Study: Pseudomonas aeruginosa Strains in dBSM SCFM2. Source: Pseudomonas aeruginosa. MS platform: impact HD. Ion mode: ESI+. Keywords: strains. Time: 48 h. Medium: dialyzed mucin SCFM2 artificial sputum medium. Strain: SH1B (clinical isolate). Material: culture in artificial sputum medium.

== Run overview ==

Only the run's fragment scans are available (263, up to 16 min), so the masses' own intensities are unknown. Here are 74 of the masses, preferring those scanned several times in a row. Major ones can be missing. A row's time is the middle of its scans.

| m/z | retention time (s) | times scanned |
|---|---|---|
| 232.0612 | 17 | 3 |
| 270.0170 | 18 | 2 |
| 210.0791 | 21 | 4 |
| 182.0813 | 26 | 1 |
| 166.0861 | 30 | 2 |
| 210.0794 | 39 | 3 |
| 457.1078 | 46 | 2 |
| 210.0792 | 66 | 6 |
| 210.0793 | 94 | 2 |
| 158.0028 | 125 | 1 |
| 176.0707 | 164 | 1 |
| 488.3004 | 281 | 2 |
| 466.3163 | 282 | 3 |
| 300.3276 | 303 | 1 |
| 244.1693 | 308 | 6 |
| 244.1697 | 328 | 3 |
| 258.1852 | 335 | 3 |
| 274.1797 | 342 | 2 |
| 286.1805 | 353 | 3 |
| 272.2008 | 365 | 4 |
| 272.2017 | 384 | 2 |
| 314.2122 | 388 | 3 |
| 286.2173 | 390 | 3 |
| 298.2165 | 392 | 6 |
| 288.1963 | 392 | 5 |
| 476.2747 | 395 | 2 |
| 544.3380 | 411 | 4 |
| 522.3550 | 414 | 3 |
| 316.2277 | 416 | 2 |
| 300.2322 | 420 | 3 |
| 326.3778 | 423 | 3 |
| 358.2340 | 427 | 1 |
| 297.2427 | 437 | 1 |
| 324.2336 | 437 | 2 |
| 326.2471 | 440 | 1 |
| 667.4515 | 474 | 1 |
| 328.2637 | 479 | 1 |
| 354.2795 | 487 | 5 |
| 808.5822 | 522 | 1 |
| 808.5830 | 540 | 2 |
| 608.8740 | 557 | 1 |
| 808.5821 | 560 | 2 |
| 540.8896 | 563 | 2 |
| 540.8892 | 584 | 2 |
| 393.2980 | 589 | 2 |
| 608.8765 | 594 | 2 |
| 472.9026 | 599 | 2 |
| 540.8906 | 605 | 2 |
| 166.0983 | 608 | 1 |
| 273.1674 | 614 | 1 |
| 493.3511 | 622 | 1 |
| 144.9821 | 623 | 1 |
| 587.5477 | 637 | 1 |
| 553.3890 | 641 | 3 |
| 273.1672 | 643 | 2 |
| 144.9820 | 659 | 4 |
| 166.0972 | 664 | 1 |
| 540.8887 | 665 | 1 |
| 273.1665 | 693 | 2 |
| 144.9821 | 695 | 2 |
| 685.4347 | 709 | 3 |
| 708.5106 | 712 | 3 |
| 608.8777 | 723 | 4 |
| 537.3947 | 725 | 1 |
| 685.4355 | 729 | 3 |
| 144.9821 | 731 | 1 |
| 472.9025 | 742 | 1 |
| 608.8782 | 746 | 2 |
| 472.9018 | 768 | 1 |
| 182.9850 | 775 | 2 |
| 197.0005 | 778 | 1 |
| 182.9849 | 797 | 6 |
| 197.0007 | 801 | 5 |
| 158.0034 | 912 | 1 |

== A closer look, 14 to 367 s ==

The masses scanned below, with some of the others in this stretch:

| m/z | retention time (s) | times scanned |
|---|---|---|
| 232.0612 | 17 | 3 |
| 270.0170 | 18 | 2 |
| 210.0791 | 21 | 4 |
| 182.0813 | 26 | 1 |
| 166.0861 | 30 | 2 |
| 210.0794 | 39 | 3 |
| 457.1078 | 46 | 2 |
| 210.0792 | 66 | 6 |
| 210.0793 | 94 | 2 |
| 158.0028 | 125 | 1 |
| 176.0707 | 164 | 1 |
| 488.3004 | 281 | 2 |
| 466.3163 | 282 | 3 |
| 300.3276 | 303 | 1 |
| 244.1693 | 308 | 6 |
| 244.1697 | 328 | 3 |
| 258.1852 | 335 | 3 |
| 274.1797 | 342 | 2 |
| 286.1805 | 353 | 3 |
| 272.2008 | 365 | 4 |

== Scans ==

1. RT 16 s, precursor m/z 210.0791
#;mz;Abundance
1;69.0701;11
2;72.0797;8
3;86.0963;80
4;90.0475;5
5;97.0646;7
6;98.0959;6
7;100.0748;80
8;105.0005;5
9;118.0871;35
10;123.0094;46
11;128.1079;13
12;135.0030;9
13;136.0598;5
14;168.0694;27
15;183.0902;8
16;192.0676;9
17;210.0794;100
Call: Likely 3[N-Morpholino]propane sulfonic acid, O=S(=O)(O)CCCN1CCOCC1 (C7H15NO4S, [M+H]+). Class: Oxazinanes.
Chance of each structure for C7H15NO4S [M+H]+: 78% 3[N-Morpholino]propane sulfonic acid, O=S(=O)(O)CCCN1CCOCC1; 22% none of these
Peak formulas, by exact mass: 210.0794 C7H16NO4S+ (precursor); 192.0676 C7H14NO3S+ loss of H2O; 168.0694 C5H14NO3S+ loss of C2H2O; 136.0598 C4H10NO4+ loss of C3H6S; 105.0005 C3H5O2S+ loss of C4H11NO2; 100.0748 C5H10NO+ methylene-morpholinium; 98.0959 C6H12N+ loss of CH4O4S; 97.0646 C6H9O+; 86.0963 C5H12N+ loss of C2H4O4S; 72.0797 C4H10N+ loss of C3H6O4S; 69.0701 C5H9+ loss of C2H7NO4S

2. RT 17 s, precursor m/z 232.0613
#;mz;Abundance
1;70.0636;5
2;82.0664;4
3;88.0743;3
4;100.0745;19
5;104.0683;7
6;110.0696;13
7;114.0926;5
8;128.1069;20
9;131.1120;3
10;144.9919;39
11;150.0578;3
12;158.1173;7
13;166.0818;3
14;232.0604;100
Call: Elutes with scan 1, and the two masses fit one molecule, C7H15NO4S, as [M+H]+ there and [M+Na]+ here. Likely 3[N-Morpholino]propane sulfonic acid, O=S(=O)(O)CCCN1CCOCC1 (C7H15NO4S, [M+Na]+). This scan alone may not settle the call.
Chance of each structure for C7H15NO4S [M+Na]+: 87% 3[N-Morpholino]propane sulfonic acid, O=S(=O)(O)CCCN1CCOCC1; 13% none of these
Peak formulas, by exact mass: 232.0604 C7H15NNaO4S+ (precursor); 150.0578 C5H12NO2S+ loss of C2H3NaO2; 144.9919 C3H6NaO3S+ loss of C4H9NO; 128.1069 C7H14NO+ (piece *CCCN1CCOCC1); 100.0745 C5H10NO+ methylene-morpholinium

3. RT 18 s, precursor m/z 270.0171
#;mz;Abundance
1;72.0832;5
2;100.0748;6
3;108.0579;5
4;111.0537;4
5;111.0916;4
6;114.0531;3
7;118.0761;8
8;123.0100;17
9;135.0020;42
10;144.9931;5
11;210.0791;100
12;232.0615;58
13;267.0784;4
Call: Composition C7H14KNNaO4S+; not identified further. This ion alone may not settle the call. Much of the strong signal is not assigned to this ion.

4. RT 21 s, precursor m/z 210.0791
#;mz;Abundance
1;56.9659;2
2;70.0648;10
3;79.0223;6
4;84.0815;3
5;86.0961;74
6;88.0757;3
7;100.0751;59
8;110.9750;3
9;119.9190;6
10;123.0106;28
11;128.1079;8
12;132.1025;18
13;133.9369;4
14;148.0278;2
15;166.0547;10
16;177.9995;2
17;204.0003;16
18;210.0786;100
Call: [M+H]+ of C7H15NO4S: 3[N-Morpholino]propane sulfonic acid, O=S(=O)(O)CCCN1CCOCC1. This scan alone may not settle the call.
Chance of each structure for C7H15NO4S [M+H]+: 91% 3[N-Morpholino]propane sulfonic acid, O=S(=O)(O)CCCN1CCOCC1; 9% none of these
Peak formulas, by exact mass: 210.0786 C7H16NO4S+ (precursor); 132.1025 C6H14NO2+ loss of CH2O2S; 123.0106 C3H7O3S+ loss of C4H9NO; 110.9750 CH3O4S+ loss of C6H13N; 100.0751 C5H10NO+ methylene-morpholinium; 88.0757 C4H10NO+ (piece *N1CCOCC1); 86.0961 C5H12N+ loss of C2H4O4S; 84.0815 C5H10N+ loss of C2H6O4S; 70.0648 C4H8N+ loss of C3H8O4S

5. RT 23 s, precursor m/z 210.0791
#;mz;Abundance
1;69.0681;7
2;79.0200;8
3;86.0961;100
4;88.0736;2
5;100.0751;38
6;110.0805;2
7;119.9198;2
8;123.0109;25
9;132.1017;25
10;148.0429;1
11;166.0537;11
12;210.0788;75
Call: Tentatively 3[N-Morpholino]propane sulfonic acid, O=S(=O)(O)CCCN1CCOCC1 (C7H15NO4S, [M+H]+).
Chance of each structure for C7H15NO4S [M+H]+: 61% 3[N-Morpholino]propane sulfonic acid, O=S(=O)(O)CCCN1CCOCC1; 39% none of these
Peak formulas, by exact mass: 210.0788 C7H16NO4S+ (precursor); 166.0537 C5H12NO3S+ loss of C2H4O; 132.1017 C6H14NO2+ loss of CH2O2S; 123.0109 C3H7O3S+ loss of C4H9NO; 100.0751 C5H10NO+ loss of C2H6O3S; 86.0961 C5H12N+ loss of C2H4O4S

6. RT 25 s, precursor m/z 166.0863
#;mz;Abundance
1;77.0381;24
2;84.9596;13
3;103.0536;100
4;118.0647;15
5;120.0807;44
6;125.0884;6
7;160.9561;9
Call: Tentatively Phenylalanine, NC(Cc1ccccc1)C(=O)O (C9H11NO2, [M+H]+).
Chance of each structure for C9H11NO2 [M+H]+: 64% Phenylalanine, NC(Cc1ccccc1)C(=O)O; 36% none of these
Peak formulas, by exact mass: 120.0807 C8H10N+ loss of CH2O2; 118.0647 C8H8N+ loss of CH4O2; 103.0536 C8H7+ loss of CH5NO2; 77.0381 C6H5+ loss of C3H7NO2

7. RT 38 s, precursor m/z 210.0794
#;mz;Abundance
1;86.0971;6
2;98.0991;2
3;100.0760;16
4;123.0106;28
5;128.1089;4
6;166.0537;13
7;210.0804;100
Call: Tentatively 3[N-Morpholino]propane sulfonic acid, O=S(=O)(O)CCCN1CCOCC1 (C7H15NO4S, [M+H]+).
Chance of each structure for C7H15NO4S [M+H]+: 61% 3[N-Morpholino]propane sulfonic acid, O=S(=O)(O)CCCN1CCOCC1; 39% none of these
Peak formulas, by exact mass: 210.0804 C7H16NO4S+ (precursor); 166.0537 C5H12NO3S+ loss of C2H4O; 123.0106 C3H7O3S+ loss of C4H9NO; 100.0760 C5H10NO+ loss of C2H6O3S; 86.0971 C5H12N+ loss of C2H4O4S

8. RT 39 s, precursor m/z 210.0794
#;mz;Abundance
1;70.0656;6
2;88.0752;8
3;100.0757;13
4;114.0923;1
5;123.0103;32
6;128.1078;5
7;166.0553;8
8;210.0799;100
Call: Likely 3[N-Morpholino]propane sulfonic acid, O=S(=O)(O)CCCN1CCOCC1 (C7H15NO4S, [M+H]+).
Chance of each structure for C7H15NO4S [M+H]+: 84% 3[N-Morpholino]propane sulfonic acid, O=S(=O)(O)CCCN1CCOCC1; 16% none of these
Peak formulas, by exact mass: 210.0799 C7H16NO4S+ (precursor); 123.0103 C3H7O3S+ loss of C4H9NO; 100.0757 C5H10NO+ methylene-morpholinium; 88.0752 C4H10NO+ (piece *N1CCOCC1); 70.0656 C4H8N+ loss of C3H8O4S

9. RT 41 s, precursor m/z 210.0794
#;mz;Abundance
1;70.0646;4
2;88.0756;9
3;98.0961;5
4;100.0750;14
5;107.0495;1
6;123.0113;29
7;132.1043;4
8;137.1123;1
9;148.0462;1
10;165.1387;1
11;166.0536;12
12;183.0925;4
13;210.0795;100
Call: Likely 3[N-Morpholino]propane sulfonic acid, O=S(=O)(O)CCCN1CCOCC1 (C7H15NO4S, [M+H]+). Class: Oxazinanes. This scan alone may not settle the call.
Chance of each structure for C7H15NO4S [M+H]+: 79% 3[N-Morpholino]propane sulfonic acid, O=S(=O)(O)CCCN1CCOCC1; 21% none of these
Peak formulas, by exact mass: 210.0795 C7H16NO4S+ (precursor); 166.0536 C5H12NO3S+ loss of C2H4O; 123.0113 C3H7O3S+ loss of C4H9NO; 100.0750 C5H10NO+ methylene-morpholinium; 98.0961 C6H12N+ loss of CH4O4S; 88.0756 C4H10NO+ (piece *N1CCOCC1); 70.0646 C4H8N+ loss of C3H8O4S

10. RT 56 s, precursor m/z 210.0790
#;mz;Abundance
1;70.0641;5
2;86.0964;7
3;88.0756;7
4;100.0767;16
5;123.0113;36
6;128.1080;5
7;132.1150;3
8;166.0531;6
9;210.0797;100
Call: Likely 3[N-Morpholino]propane sulfonic acid, O=S(=O)(O)CCCN1CCOCC1 (C7H15NO4S, [M+H]+). This scan alone may not settle the call.
Chance of each structure for C7H15NO4S [M+H]+: 78% 3[N-Morpholino]propane sulfonic acid, O=S(=O)(O)CCCN1CCOCC1; 22% none of these
Peak formulas, by exact mass: 210.0797 C7H16NO4S+ (precursor); 166.0531 C5H12NO3S+ loss of C2H4O; 123.0113 C3H7O3S+ loss of C4H9NO; 88.0756 C4H10NO+ (piece *N1CCOCC1); 86.0964 C5H12N+ loss of C2H4O4S; 70.0641 C4H8N+ loss of C3H8O4S

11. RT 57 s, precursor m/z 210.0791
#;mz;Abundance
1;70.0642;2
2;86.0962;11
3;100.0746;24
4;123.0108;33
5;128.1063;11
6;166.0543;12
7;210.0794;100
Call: Likely 3[N-Morpholino]propane sulfonic acid, O=S(=O)(O)CCCN1CCOCC1 (C7H15NO4S, [M+H]+).
Chance of each structure for C7H15NO4S [M+H]+: 80% 3[N-Morpholino]propane sulfonic acid, O=S(=O)(O)CCCN1CCOCC1; 20% none of these
Peak formulas, by exact mass: 210.0794 C7H16NO4S+ (precursor); 128.1063 C7H14NO+ (piece *CCCN1CCOCC1); 123.0108 C3H7O3S+ loss of C4H9NO; 100.0746 C5H10NO+ methylene-morpholinium; 86.0962 C5H12N+ loss of C2H4O4S; 70.0642 C4H8N+ loss of C3H8O4S

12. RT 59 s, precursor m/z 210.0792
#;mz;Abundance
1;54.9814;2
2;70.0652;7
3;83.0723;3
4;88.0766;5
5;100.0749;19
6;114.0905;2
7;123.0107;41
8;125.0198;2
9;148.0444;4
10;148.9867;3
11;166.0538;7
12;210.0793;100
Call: Likely 3[N-Morpholino]propane sulfonic acid, O=S(=O)(O)CCCN1CCOCC1 (C7H15NO4S, [M+H]+).
Chance of each structure for C7H15NO4S [M+H]+: 82% 3[N-Morpholino]propane sulfonic acid, O=S(=O)(O)CCCN1CCOCC1; 18% none of these
Peak formulas, by exact mass: 210.0793 C7H16NO4S+ (precursor); 166.0538 C5H12NO3S+ loss of C2H4O; 123.0107 C3H7O3S+ loss of C4H9NO; 114.0905 C6H12NO+ (piece *CCN1CCOCC1); 100.0749 C5H10NO+ methylene-morpholinium; 70.0652 C4H8N+ loss of C3H8O4S

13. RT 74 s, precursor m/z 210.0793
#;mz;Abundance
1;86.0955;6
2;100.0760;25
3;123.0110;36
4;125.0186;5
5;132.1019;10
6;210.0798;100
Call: Likely 3[N-Morpholino]propane sulfonic acid, O=S(=O)(O)CCCN1CCOCC1 (C7H15NO4S, [M+H]+). Class: Oxazinanes.
Chance of each structure for C7H15NO4S [M+H]+: 80% 3[N-Morpholino]propane sulfonic acid, O=S(=O)(O)CCCN1CCOCC1; 20% none of these
Peak formulas, by exact mass: 210.0798 C7H16NO4S+ (precursor); 132.1019 C6H14NO2+ loss of CH2O2S; 123.0110 C3H7O3S+ loss of C4H9NO; 100.0760 C5H10NO+ methylene-morpholinium; 86.0955 C5H12N+ loss of C2H4O4S

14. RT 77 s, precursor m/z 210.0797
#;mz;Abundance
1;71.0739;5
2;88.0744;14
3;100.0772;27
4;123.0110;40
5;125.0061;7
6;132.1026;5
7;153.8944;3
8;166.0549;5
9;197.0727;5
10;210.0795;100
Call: Composition C7H16NO4S+; not identified further. This scan alone may not settle the call.

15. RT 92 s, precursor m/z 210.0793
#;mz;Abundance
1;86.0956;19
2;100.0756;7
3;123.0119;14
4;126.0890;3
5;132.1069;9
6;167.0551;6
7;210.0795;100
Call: Tentative composition C7H16NO4S+. This spectrum alone may not be enough to confirm it.

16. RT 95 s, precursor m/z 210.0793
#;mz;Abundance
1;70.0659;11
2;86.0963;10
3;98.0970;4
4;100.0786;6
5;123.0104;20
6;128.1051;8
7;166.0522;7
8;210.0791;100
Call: Tentatively 3[N-Morpholino]propane sulfonic acid, O=S(=O)(O)CCCN1CCOCC1 (C7H15NO4S, [M+H]+). This spectrum alone may not be enough to confirm it.
Chance of each structure for C7H15NO4S [M+H]+: 66% 3[N-Morpholino]propane sulfonic acid, O=S(=O)(O)CCCN1CCOCC1; 34% none of these
Peak formulas, by exact mass: 210.0791 C7H16NO4S+ (precursor); 166.0522 C5H12NO3S+ loss of C2H4O; 123.0104 C3H7O3S+ loss of C4H9NO; 98.0970 C6H12N+ loss of CH4O4S; 86.0963 C5H12N+ loss of C2H4O4S; 70.0659 C4H8N+ loss of C3H8O4S

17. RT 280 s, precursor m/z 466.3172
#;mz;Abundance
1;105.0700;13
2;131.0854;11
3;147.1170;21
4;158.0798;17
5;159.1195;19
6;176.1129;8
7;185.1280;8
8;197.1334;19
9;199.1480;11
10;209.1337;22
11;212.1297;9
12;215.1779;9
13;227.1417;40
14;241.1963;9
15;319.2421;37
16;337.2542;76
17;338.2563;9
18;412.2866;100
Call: Composition C26H44NO6+; not identified further. This scan alone may not settle the call.

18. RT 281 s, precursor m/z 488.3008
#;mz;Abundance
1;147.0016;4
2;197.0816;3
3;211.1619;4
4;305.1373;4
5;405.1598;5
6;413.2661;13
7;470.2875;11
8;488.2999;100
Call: Tentative composition C28H42NO6+.
Peak formulas, by exact mass: 488.2999 C28H42NO6+ (precursor); 470.2875 C28H40NO5+ loss of H2O; 413.2661 C26H37O4+ loss of C2H5NO2; 305.1373 C17H21O5+ loss of C11H21NO

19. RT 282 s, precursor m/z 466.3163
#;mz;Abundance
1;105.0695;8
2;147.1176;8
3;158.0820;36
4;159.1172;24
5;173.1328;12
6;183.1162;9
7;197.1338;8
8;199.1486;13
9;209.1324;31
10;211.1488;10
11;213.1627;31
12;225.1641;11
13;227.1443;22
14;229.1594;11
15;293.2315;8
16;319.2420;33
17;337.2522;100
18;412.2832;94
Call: Likely glycocholic acid, CC(CCC(=O)NCC(=O)O)C1CCC2C3C(O)CC4CC(O)CCC4(C)C3CC(O)C12C (C26H43NO6, [M+H]+). Class: Steroids and steroid derivatives.
Chance of each structure for C26H43NO6 [M+H]+: 85% glycocholic acid, CC(CCC(=O)NCC(=O)O)C1CCC2C3C(O)CC4CC(O)CCC4(C)C3CC(O)C12C; 15% none of these
Peak formulas, by exact mass: 412.2832 C26H38NO3+ loss of 3 H2O; 337.2522 C24H33O+; 319.2420 C24H31+; 293.2315 C15H33O5+ loss of C11H11NO; 225.1641 C17H21+; 213.1627 C16H21+; 209.1324 C16H17+; 199.1486 C15H19+; 183.1162 C14H15+; 173.1328 C13H17+; 159.1172 C12H15+; 105.0695 C8H9+

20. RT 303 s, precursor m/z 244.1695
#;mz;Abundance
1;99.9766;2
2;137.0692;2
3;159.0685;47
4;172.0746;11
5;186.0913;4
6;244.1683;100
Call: [M+H]+ of C16H21NO: HHQ, CCCCCCCc1cc(=O)c2ccccc2[nH]1. Class: Quinolines and derivatives. This scan alone may not settle the call.
Chance of each structure for C16H21NO [M+H]+: 93% HHQ, CCCCCCCc1cc(=O)c2ccccc2[nH]1; 7% none of these
Peak formulas, by exact mass: 244.1683 C16H22NO+ (precursor); 186.0913 C12H12NO+ (piece *CCCc1cc(=O)c2ccccc2[nH]1); 172.0746 C11H10NO+ (piece *CCc1cc(=O)c2ccccc2[nH]1); 159.0685 C10H9NO+•

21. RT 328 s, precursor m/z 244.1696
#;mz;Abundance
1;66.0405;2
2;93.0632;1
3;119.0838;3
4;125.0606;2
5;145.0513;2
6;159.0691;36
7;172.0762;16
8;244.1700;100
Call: Composition C16H22NO+; not identified further. This scan alone may not settle the call.

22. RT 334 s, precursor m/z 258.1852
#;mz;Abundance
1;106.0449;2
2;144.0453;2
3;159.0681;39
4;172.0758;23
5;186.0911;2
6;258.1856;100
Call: Tentatively 2-n-octyl-4-hydroxyquinoline, CCCCCCCCc1cc(=O)c2ccccc2[nH]1 (C17H23NO, [M+H]+).
Chance of each structure for C17H23NO [M+H]+: 52% 2-n-octyl-4-hydroxyquinoline, CCCCCCCCc1cc(=O)c2ccccc2[nH]1; 8% 2-(5-methylheptyl)-1H-quinolin-4-one, CCC(C)CCCCc1cc(=O)c2ccccc2[nH]1; 40% none of these
Peak formulas, by exact mass: 258.1856 C17H24NO+ (precursor); 186.0911 C12H12NO+ loss of C5H12; 172.0758 C11H10NO+ loss of C6H14; 159.0681 C10H9NO+•

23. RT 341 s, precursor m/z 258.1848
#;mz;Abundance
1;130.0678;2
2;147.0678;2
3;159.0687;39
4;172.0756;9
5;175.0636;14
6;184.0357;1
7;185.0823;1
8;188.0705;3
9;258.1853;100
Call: Composition C17H24NO+; not identified further. This scan alone may not settle the call.

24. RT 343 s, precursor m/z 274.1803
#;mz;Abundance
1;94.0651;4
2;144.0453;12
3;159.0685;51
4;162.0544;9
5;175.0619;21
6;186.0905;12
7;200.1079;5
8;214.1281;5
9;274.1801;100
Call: Tentative composition C17H24NO2+. This ion alone may not settle the call.
Peak formulas, by exact mass: 274.1801 C17H24NO2+ (precursor); 186.0905 C12H12NO+ loss of C5H12O; 175.0619 C10H9NO2+•; 162.0544 C9H8NO2+ loss of C8H16; 159.0685 C10H9NO+•; 94.0651 C6H8N+ loss of C11H16O2

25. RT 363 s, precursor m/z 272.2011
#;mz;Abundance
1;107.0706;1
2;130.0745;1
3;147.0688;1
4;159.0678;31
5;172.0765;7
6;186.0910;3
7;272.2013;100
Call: Tentatively 2-Nonylquinolin-4(1h)-One, CCCCCCCCCc1cc(=O)c2ccccc2[nH]1 (C18H25NO, [M+H]+). Class: Quinolines and derivatives.
Chance of each structure for C18H25NO [M+H]+: 60% 2-Nonylquinolin-4(1h)-One, CCCCCCCCCc1cc(=O)c2ccccc2[nH]1; 4% 3-methyl-2-octyl-1H-quinolin-4-one, CCCCCCCCc1[nH]c2ccccc2c(=O)c1C; 36% none of these
Peak formulas, by exact mass: 272.2013 C18H26NO+ (precursor); 186.0910 C12H12NO+ loss of C6H14; 159.0678 C10H9NO+•

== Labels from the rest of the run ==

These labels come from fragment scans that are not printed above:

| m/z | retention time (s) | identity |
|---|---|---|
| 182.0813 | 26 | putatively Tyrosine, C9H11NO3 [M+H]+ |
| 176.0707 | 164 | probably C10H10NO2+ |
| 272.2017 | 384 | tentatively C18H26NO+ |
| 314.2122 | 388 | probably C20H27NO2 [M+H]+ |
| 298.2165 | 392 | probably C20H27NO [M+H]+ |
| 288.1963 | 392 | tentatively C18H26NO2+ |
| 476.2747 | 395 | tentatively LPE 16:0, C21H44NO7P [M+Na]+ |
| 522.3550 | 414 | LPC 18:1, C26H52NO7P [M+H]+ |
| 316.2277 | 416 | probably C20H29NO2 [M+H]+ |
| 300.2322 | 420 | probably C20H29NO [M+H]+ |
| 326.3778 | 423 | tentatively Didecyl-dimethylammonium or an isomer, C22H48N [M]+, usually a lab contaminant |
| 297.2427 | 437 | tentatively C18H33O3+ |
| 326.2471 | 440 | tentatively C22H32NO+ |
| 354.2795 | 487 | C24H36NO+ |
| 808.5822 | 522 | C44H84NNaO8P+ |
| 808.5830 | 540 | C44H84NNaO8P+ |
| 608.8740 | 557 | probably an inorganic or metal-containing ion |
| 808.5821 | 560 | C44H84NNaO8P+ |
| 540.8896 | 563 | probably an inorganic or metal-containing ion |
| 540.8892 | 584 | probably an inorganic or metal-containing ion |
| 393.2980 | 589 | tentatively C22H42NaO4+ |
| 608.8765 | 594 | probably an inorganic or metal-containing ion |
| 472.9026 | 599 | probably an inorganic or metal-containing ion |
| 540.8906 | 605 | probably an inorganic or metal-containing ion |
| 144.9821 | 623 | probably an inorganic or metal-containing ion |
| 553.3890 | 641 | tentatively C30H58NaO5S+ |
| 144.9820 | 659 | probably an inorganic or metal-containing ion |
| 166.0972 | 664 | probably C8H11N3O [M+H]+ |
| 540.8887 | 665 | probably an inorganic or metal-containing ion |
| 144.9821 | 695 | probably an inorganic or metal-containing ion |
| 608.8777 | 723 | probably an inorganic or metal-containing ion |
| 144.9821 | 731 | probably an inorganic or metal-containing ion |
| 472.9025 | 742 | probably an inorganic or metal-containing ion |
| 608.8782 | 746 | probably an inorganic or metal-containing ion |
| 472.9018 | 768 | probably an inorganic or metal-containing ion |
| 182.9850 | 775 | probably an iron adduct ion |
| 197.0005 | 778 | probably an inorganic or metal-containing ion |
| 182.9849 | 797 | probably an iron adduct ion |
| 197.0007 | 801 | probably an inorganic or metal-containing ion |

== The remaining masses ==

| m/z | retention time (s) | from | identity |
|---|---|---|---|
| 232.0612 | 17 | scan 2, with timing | probably [M+Na]+ of the molecule that gives 210.0791 (likely 3[N-Morpholino]propane sulfonic acid), usually a lab contaminant |
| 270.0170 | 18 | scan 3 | probably C7H14KNNaO4S+ (the spectrum may be mixed) |
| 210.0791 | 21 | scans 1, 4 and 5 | likely 3[N-Morpholino]propane sulfonic acid, C7H15NO4S [M+H]+, usually a lab contaminant |
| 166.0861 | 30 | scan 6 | tentatively Phenylalanine, C9H11NO2 [M+H]+ |
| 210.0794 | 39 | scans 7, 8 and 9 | likely 3[N-Morpholino]propane sulfonic acid, C7H15NO4S [M+H]+, usually a lab contaminant |
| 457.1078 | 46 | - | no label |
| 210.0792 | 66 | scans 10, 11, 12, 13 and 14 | likely 3[N-Morpholino]propane sulfonic acid, C7H15NO4S [M+H]+, usually a lab contaminant |
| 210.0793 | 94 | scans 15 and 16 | tentatively 3[N-Morpholino]propane sulfonic acid, C7H15NO4S [M+H]+, usually a lab contaminant |
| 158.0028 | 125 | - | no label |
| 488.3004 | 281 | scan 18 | tentatively C28H42NO6+ |
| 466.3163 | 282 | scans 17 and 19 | likely glycocholic acid, C26H43NO6 [M+H]+ |
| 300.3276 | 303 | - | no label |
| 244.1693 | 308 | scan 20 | likely HHQ, C16H21NO [M+H]+ |
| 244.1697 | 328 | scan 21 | probably C16H22NO+ |
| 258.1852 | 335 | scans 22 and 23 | tentatively 2-n-octyl-4-hydroxyquinoline, C17H23NO [M+H]+ |
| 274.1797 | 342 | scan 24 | tentatively C17H24NO2+ |
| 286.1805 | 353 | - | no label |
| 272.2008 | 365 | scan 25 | tentatively 2-Nonylquinolin-4(1h)-One, C18H25NO [M+H]+ |
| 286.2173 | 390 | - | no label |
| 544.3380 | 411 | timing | probably [M+Na]+ of the molecule that gives 522.3550 (LPC 18:1) |
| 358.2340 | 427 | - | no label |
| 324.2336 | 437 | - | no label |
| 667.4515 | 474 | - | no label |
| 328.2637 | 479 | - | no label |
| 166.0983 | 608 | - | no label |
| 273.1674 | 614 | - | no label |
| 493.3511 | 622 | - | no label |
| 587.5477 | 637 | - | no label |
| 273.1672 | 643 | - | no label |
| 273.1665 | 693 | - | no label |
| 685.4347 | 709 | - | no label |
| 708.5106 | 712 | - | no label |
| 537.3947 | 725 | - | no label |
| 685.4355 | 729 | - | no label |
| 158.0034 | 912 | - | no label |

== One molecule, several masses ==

- At 21 s, 2 masses probably come from one molecule, likely 3[N-Morpholino]propane sulfonic acid (C7H15NO4S), usually a lab contaminant: 210.0791 [M+H]+ and 232.0612 [M+Na]+.
- At 414 s, 2 masses probably come from one molecule, LPC 18:1 (C26H52NO7P): 522.3550 [M+H]+ and 544.3380 [M+Na]+.